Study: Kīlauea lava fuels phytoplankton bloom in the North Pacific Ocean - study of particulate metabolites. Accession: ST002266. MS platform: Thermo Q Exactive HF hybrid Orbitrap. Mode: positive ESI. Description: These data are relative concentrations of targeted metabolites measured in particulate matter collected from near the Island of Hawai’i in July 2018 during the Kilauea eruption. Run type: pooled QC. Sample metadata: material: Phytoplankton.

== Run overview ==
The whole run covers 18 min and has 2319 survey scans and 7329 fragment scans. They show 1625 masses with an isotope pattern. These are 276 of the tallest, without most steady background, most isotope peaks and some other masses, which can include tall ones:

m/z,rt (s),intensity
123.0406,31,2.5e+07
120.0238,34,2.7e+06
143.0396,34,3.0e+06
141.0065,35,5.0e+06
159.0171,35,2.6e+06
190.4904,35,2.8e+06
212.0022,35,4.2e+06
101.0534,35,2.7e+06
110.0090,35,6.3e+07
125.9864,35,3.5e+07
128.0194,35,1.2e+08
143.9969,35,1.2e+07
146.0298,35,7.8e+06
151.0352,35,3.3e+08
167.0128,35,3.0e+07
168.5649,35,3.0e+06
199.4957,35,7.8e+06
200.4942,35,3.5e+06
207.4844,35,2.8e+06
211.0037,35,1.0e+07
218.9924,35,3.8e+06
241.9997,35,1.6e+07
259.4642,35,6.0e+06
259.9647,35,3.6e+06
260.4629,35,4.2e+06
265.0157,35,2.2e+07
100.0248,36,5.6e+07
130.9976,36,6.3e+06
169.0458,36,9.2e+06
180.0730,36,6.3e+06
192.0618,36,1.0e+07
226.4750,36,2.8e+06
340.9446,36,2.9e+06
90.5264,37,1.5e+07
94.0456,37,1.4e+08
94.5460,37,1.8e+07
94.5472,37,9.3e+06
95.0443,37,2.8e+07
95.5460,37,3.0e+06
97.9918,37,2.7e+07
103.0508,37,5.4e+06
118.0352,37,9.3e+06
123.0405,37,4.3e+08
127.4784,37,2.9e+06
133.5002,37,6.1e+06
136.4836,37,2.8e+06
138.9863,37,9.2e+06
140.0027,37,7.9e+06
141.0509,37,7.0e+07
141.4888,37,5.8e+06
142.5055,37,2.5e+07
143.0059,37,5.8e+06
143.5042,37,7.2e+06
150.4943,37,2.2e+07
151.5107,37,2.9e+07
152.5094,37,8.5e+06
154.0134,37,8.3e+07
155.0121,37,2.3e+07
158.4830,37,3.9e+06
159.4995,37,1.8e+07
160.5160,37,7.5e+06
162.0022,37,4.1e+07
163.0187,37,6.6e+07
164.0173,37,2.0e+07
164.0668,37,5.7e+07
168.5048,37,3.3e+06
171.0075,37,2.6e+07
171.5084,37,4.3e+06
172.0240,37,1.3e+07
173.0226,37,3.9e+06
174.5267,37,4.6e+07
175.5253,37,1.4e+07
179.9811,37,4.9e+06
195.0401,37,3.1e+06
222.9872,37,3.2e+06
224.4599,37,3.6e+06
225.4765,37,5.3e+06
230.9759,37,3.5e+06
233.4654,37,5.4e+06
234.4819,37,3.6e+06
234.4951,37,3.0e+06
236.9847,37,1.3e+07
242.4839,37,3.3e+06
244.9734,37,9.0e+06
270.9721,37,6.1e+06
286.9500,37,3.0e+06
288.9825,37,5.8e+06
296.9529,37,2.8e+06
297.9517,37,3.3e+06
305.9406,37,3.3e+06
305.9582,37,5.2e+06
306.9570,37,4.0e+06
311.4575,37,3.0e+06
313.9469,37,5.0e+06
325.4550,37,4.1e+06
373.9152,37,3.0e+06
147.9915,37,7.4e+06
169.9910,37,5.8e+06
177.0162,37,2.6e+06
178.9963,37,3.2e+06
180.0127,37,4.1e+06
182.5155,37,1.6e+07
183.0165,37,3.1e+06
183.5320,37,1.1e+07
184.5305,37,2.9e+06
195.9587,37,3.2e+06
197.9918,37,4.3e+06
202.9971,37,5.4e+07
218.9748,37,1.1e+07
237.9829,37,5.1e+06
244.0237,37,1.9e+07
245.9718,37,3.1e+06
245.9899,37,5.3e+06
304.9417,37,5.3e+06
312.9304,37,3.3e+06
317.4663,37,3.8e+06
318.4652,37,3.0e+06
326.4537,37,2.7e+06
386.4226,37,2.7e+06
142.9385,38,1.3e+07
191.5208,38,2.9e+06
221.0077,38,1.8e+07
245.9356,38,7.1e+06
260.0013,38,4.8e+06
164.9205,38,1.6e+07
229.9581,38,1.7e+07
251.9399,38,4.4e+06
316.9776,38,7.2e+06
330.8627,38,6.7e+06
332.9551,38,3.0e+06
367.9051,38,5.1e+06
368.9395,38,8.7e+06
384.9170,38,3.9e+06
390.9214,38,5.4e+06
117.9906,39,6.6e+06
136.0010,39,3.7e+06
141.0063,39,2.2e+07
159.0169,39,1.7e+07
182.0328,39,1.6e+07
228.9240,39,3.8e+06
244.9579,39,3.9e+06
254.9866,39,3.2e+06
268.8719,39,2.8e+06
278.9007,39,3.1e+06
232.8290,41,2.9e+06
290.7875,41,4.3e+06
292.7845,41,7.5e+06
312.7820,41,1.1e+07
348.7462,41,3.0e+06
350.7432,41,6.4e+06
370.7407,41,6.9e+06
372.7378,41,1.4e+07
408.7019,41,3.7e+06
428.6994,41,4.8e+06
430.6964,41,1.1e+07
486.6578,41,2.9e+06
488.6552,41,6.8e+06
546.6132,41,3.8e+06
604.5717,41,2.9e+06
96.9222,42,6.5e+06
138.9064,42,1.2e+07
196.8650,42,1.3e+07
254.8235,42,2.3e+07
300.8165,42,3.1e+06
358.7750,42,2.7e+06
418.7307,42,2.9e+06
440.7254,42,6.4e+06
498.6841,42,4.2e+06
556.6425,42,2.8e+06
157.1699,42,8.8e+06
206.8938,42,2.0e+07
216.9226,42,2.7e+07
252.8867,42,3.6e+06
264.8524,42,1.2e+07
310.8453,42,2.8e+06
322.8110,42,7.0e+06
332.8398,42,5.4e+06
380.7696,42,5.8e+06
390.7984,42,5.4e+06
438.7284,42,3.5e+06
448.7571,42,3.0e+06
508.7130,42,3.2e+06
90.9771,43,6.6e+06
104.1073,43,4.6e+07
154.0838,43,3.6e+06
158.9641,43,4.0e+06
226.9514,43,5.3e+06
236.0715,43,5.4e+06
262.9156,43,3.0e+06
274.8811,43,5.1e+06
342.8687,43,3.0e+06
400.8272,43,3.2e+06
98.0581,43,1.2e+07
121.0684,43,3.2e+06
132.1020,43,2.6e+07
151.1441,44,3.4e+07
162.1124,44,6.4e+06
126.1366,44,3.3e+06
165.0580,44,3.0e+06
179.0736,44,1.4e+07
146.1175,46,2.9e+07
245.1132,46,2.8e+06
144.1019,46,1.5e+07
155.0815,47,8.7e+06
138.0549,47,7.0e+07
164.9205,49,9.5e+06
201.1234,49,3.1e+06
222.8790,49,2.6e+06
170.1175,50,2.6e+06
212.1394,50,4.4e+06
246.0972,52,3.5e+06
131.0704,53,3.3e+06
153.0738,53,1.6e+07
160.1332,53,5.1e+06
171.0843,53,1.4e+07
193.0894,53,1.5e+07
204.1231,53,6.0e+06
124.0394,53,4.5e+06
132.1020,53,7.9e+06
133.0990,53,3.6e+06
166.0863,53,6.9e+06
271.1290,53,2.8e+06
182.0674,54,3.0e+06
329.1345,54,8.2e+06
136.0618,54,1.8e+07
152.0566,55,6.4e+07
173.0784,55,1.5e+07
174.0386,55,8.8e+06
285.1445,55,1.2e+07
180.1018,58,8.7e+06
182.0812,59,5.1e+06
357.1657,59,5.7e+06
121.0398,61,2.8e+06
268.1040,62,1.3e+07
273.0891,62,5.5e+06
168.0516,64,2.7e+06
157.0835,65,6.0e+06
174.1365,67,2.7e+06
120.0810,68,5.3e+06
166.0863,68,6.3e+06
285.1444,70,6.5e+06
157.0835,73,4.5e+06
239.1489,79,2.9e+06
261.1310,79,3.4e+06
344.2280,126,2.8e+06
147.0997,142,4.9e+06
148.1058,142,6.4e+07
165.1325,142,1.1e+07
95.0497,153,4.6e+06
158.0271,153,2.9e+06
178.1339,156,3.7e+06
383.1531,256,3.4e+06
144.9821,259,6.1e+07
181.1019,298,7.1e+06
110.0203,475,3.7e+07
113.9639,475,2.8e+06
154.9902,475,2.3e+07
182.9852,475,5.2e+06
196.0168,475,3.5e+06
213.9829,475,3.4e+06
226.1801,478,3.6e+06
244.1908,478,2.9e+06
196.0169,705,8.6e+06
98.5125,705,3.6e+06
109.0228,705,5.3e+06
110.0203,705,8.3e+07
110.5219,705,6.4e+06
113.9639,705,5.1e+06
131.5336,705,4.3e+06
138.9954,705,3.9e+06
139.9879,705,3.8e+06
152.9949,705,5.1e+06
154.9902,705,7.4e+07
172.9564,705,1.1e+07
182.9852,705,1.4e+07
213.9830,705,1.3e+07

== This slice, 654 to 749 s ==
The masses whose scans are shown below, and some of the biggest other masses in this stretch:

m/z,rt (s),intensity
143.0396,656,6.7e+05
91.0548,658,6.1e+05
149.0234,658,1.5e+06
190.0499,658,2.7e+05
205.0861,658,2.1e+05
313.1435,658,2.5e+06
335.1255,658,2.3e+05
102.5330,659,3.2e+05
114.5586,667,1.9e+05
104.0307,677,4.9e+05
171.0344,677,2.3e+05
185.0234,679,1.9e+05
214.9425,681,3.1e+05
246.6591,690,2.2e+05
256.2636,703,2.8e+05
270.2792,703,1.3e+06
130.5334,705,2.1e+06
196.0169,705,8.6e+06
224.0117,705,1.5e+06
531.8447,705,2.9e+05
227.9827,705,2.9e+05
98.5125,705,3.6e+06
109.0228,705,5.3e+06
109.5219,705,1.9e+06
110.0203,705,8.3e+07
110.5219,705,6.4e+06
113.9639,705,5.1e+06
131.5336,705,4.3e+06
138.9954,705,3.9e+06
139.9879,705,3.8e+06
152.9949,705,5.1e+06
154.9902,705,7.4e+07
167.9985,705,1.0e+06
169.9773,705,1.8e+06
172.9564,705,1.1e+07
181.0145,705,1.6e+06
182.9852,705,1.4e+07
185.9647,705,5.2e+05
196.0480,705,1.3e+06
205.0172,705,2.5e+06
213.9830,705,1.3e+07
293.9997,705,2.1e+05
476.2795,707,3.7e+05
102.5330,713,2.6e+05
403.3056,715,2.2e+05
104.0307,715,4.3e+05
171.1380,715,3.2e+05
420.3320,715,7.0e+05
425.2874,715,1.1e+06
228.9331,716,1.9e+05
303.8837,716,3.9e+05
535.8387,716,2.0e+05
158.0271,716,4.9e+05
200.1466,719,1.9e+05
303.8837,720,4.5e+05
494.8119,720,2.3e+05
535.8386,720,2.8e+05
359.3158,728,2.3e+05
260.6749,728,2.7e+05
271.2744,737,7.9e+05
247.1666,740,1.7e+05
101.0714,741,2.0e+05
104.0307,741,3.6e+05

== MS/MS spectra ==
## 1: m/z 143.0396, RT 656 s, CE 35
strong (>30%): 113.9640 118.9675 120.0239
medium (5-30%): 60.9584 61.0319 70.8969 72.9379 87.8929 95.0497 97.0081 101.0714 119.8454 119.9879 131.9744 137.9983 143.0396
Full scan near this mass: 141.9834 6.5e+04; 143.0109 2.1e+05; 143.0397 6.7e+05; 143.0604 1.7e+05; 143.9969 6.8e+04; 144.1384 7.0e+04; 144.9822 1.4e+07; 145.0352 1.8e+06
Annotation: Formula: undetermined. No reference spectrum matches.

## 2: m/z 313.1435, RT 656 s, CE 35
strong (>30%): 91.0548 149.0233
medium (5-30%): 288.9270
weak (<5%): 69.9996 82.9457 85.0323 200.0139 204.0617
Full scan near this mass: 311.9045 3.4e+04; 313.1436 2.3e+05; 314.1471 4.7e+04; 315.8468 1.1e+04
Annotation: [M+H]+ of C19H20O4: Benzyl butyl phthalate, CCCCOC(=O)c1ccccc1C(=O)OCc1ccccc1, or an isomer much like it. Estimated probability 0.94. Class: Benzene and substituted derivatives.
Peak formulas, by exact mass:
- 91.0548: C7H7+
- 149.0233: C8H5O3+

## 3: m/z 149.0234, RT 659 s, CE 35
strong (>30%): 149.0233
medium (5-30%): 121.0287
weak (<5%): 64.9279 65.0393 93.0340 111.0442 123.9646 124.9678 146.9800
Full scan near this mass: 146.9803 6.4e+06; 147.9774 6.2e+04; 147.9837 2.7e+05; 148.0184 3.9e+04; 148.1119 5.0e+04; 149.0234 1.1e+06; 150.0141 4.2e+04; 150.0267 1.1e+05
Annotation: Elutes with scan 2, which has this ion among its fragments, so it may be a piece formed before the scan. Going by this scan only: Composition C8H5O3+; not identified further. May be an in-source fragment. Estimated probability 0.99.
Peak formulas, by exact mass:
- 65.0393: C5H5+ loss of C3O3
- 93.0340: C6H5O+ loss of C2O2
- 121.0287: C7H5O2+ loss of CO
- 149.0233: precursor

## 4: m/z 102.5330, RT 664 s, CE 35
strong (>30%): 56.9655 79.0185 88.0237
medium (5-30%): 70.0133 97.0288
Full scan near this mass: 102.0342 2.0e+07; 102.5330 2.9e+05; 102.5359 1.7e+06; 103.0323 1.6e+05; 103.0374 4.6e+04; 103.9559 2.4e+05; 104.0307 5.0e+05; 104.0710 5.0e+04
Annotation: Formula: undetermined. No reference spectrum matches. The spectrum may be mixed.

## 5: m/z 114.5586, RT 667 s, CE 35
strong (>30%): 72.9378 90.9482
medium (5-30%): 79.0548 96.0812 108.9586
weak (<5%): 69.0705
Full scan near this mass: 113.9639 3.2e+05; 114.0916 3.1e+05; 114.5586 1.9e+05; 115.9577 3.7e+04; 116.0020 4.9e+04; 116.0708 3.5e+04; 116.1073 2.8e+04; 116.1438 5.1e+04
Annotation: Formula: undetermined. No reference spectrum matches. The spectrum may be mixed.

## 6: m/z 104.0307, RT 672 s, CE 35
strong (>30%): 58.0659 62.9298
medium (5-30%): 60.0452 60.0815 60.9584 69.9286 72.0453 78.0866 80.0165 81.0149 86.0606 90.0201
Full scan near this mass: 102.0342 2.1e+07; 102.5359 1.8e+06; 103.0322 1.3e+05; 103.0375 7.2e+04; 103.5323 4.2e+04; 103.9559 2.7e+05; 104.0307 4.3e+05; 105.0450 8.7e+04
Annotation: Formula: undetermined. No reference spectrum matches. The spectrum may be mixed.

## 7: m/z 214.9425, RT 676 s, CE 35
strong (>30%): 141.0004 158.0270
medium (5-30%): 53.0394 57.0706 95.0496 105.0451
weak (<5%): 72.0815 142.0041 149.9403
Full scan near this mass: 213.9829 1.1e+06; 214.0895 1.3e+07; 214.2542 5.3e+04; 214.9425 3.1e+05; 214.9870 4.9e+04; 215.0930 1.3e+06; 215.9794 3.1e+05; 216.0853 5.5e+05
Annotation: Formula: undetermined. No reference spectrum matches. The spectrum may be mixed.

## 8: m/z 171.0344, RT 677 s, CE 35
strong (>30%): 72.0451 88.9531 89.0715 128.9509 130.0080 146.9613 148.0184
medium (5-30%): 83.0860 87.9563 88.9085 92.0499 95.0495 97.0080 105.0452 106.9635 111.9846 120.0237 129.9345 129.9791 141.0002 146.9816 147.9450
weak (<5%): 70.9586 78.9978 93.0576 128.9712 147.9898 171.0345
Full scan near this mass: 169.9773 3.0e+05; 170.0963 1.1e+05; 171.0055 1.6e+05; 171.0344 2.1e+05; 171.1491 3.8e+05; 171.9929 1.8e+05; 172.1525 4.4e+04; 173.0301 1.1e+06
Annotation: Formula: undetermined. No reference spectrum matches. The spectrum may be mixed.

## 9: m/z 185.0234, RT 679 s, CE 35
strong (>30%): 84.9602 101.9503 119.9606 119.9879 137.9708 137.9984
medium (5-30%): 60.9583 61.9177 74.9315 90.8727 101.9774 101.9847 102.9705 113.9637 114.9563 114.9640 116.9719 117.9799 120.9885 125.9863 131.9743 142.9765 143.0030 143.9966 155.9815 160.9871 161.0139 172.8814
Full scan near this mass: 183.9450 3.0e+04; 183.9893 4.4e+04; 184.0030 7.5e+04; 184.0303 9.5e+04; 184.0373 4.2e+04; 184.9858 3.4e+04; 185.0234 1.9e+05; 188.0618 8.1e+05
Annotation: Reads as inorganic or metal-containing ion. Estimated probability 0.80.

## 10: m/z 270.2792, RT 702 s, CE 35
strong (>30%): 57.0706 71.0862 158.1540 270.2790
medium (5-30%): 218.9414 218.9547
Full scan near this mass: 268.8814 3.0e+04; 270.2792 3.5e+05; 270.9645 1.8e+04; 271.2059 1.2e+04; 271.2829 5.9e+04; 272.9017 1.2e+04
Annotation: C17H36NO+; most likely C17H35NO as [M+H]+. No structure assigned. Estimated probability 0.97.
Peak formulas, by exact mass:
- 57.0706: C4H9+
- 71.0862: C5H11+
- 158.1540: C9H20NO+
- 270.2790: precursor
Ranked candidates for C17H35NO [M+H]+:
- N,N-bis(2-ethylhexyl)formamide, CCCCC(CC)CN(C=O)CC(CC)CCCC: 28%
- N,N-dioctylformamide, CCCCCCCCN(C=O)CCCCCCCC: 6%
- N-octylnonanamide, CCCCCCCCNC(=O)CCCCCCCC: 4%
- not listed: 62%

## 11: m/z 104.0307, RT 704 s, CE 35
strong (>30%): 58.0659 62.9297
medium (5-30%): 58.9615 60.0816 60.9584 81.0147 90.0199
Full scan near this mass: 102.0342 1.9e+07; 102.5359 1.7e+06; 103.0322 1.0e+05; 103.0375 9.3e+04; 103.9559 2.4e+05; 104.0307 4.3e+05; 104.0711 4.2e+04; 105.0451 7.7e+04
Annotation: Formula: undetermined. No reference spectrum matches. The spectrum may be mixed.

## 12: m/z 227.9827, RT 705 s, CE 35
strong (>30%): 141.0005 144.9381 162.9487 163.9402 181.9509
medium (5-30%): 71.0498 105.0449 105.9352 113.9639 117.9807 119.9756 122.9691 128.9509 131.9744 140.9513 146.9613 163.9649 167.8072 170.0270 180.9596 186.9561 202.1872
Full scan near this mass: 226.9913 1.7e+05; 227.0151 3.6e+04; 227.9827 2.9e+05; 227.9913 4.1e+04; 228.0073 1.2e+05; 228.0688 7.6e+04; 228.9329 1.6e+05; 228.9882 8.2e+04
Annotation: Reads as inorganic or metal-containing ion. Estimated probability 0.65. The spectrum may be mixed.

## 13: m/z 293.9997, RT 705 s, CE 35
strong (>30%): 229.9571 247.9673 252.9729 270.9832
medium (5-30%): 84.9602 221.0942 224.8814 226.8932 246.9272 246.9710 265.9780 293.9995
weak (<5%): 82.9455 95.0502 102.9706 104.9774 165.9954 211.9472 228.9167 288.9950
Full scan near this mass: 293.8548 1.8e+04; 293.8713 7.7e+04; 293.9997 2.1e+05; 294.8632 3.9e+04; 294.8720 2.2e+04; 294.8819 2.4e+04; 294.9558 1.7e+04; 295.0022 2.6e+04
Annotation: Reads as inorganic or metal-containing ion. Estimated probability 0.80.

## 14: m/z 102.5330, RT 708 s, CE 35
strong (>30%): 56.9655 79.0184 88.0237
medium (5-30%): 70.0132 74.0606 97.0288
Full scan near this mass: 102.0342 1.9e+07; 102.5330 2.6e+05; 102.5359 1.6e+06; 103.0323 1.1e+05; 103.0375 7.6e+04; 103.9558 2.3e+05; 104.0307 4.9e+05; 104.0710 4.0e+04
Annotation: Formula: undetermined. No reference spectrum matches. The spectrum may be mixed.

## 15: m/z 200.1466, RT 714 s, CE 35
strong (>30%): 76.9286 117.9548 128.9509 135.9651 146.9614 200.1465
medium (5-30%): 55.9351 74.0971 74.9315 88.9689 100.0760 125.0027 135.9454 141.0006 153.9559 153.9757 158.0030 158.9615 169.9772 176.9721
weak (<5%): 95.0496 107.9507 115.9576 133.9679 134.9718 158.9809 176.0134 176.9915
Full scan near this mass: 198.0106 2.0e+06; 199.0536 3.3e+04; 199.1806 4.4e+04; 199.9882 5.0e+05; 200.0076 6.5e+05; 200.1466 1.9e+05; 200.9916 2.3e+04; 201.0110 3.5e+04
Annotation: Formula: undetermined. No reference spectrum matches. The spectrum may be mixed.

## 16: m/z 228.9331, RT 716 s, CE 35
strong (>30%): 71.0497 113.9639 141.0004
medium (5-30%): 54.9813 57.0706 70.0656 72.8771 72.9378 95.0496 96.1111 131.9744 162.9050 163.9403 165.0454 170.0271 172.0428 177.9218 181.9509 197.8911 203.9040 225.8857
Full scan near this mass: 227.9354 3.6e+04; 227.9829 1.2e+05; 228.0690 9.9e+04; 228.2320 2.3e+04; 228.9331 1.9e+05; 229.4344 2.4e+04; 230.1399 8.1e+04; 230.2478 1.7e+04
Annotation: Losses from the precursor: CH5N to 197.8911. Formula: undetermined. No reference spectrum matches.

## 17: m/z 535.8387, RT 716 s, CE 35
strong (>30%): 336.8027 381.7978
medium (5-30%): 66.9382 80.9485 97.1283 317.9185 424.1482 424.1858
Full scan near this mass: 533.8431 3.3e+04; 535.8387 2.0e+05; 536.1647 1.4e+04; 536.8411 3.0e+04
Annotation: Reads as inorganic or metal-containing ion. Estimated probability 0.65.

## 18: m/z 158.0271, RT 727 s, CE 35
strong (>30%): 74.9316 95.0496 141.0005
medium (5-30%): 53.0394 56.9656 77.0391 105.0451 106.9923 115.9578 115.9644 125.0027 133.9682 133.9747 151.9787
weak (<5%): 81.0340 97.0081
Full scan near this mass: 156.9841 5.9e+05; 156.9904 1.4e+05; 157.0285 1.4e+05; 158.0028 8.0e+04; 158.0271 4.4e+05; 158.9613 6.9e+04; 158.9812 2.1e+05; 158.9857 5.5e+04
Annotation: Composition C6H8NO2S+; not identified further. Some main peaks are unassigned, so the spectrum may be mixed.

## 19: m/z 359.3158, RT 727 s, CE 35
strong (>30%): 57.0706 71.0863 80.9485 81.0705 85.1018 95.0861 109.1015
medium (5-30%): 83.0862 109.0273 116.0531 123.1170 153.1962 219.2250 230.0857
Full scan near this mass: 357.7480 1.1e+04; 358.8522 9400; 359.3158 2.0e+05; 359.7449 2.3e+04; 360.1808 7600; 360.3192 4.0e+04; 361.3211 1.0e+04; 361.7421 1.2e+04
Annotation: Lipid MG 18:0 (C21H42O4, [M+H]+); chains and positions are not fixed. Estimated probability 0.92.
Peak formulas, by exact mass:
- 57.0706: C4H9+
- 71.0863: C5H11+
- 81.0705: C6H9+
- 83.0862: C6H11+
- 85.1018: C6H13+
- 95.0861: C7H11+
- 109.1015: C8H13+
- 123.1170: C9H15+

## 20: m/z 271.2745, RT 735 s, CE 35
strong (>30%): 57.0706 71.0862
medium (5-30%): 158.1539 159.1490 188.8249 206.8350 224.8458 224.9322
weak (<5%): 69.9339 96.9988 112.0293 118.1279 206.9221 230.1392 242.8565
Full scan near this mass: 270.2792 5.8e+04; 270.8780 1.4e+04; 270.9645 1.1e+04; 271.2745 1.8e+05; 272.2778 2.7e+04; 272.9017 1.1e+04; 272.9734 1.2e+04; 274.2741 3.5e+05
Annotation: C16H35N2O+; most likely C16H34N2O as [M+H]+. No structure assigned. Estimated probability 0.92. Class: Organonitrogen compounds.
Peak formulas, by exact mass:
- 57.0706: C4H9+
- 71.0862: C5H11+
- 158.1539: C9H20NO+
- 159.1490: C8H19N2O+
Ranked candidates for C16H34N2O [M+H]+:
- N,N-dioctylnitrous amide, CCCCCCCCN(CCCCCCCC)N=O: 39%
- N,N-bis(2-ethylhexyl)nitrous amide, CCCCC(CC)CN(CC(CC)CCCC)N=O: 11%
- not listed: 50%

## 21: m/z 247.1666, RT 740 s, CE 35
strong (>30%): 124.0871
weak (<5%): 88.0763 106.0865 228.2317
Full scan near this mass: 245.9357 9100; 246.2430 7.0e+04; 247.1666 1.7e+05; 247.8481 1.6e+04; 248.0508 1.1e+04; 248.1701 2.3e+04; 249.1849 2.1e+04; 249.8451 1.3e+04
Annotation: Composition C12H19N6+; not identified further. Estimated probability 0.97.
Peak formulas, by exact mass:
- 124.0871: C6H10N3+

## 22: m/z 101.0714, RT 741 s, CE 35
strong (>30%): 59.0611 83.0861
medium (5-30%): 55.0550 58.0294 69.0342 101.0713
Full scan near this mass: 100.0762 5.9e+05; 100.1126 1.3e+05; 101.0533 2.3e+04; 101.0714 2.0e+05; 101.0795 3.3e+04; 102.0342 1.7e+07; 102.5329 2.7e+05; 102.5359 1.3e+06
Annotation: C4H9N2O+; most likely C4H8N2O as [M+H]+. No structure assigned. Estimated probability 0.90. Class: Carboxylic acids and derivatives.
Peak formulas, by exact mass:
- 58.0294: C2H4NO+ loss of C2H5N
- 59.0611: C2H7N2+ loss of C2H2O
- 101.0713: precursor
Ranked candidates for C4H8N2O [M+H]+:
- CC(=O)N(C)C=N (in silico): 20%
- not listed: 80%

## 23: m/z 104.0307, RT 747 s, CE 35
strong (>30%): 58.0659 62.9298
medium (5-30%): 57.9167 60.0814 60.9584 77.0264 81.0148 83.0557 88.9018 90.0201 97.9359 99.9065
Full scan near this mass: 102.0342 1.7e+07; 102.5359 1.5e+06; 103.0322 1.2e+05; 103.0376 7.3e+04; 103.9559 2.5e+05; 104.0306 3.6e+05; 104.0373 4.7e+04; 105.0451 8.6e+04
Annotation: Formula: undetermined. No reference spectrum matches. The spectrum may be mixed.

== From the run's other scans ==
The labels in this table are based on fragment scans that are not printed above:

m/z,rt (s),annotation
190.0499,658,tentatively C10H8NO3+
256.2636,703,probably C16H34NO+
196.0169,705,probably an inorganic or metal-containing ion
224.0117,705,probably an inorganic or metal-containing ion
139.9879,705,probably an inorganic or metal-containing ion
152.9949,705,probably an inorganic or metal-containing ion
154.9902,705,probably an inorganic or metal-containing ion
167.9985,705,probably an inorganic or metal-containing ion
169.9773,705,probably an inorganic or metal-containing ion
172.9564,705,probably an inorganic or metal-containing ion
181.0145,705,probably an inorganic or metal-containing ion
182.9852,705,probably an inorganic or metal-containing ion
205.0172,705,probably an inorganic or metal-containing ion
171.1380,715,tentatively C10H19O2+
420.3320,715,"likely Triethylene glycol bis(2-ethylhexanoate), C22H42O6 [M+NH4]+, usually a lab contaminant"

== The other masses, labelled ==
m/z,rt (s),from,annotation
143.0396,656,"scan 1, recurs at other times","not assigned (perhaps background, or a peak's tail)"
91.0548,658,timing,"probably an in-source fragment of the molecule that gives 313.1435 (Benzyl butyl phthalate or an isomer), usually a lab contaminant"
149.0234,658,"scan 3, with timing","C8H5O3+, probably an in-source fragment of the molecule that gives 313.1435 (Benzyl butyl phthalate or an isomer), usually a lab contaminant"
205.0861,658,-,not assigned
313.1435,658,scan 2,"Benzyl butyl phthalate or an isomer, C19H20O4 [M+H]+, usually a lab contaminant"
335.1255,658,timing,"probably [M+Na]+ of the molecule that gives 313.1435 (Benzyl butyl phthalate or an isomer), usually a lab contaminant"
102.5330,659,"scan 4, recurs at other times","not assigned (perhaps background, or a peak's tail)"
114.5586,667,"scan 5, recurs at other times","not assigned (perhaps background, or a peak's tail)"
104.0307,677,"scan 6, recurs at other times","not assigned (perhaps background, or a peak's tail)"
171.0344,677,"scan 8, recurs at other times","not assigned (perhaps background, or a peak's tail)"
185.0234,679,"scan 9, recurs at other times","probably an inorganic or metal-containing ion (perhaps background, or a peak's tail)"
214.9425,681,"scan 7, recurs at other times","not assigned (perhaps background, or a peak's tail)"
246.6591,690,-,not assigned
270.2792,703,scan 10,probably C17H35NO [M+H]+
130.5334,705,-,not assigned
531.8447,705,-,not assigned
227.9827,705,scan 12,probably an inorganic or metal-containing ion
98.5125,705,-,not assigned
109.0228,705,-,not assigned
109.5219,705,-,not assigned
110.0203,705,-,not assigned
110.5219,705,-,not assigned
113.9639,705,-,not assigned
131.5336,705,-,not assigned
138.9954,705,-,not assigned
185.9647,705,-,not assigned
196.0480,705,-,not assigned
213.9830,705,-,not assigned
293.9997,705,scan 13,probably an inorganic or metal-containing ion
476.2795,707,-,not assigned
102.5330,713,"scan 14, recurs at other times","not assigned (perhaps background, or a peak's tail)"
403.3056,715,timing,"probably [M+H]+ of the molecule that gives 420.3320 (likely Triethylene glycol bis(2-ethylhexanoate)), usually a lab contaminant"
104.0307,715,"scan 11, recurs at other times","not assigned (perhaps background, or a peak's tail)"
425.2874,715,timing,"probably [M+Na]+ of the molecule that gives 420.3320 (likely Triethylene glycol bis(2-ethylhexanoate)), usually a lab contaminant"
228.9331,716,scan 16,not assigned
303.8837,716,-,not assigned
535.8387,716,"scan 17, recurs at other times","probably an inorganic or metal-containing ion (perhaps background, or a peak's tail)"
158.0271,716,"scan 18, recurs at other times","probably C6H8NO2S+ (the spectrum may be mixed) (perhaps background, or a peak's tail)"
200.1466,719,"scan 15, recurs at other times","not assigned (perhaps background, or a peak's tail)"
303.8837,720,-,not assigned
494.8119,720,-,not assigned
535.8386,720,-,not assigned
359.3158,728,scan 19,"MG 18:0, C21H42O4 [M+H]+"
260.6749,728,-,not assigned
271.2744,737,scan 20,probably C16H34N2O [M+H]+
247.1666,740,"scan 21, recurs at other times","C12H19N6+ (perhaps background, or a peak's tail)"
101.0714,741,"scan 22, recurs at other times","probably C4H8N2O [M+H]+ (perhaps background, or a peak's tail)"
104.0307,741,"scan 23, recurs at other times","not assigned (perhaps background, or a peak's tail)"

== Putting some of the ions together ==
- At 658 s, 4 masses probably come from one molecule, Benzyl butyl phthalate or an isomer (C19H20O4), usually a lab contaminant: 313.1435 [M+H]+, 335.1255 [M+Na]+, 91.0548 fragment and 149.0234 fragment.
- At 715 s, 3 masses probably come from one molecule, likely Triethylene glycol bis(2-ethylhexanoate) (C22H42O6), usually a lab contaminant: 420.3320 [M+NH4]+, 403.3056 [M+H]+ and 425.2874 [M+Na]+.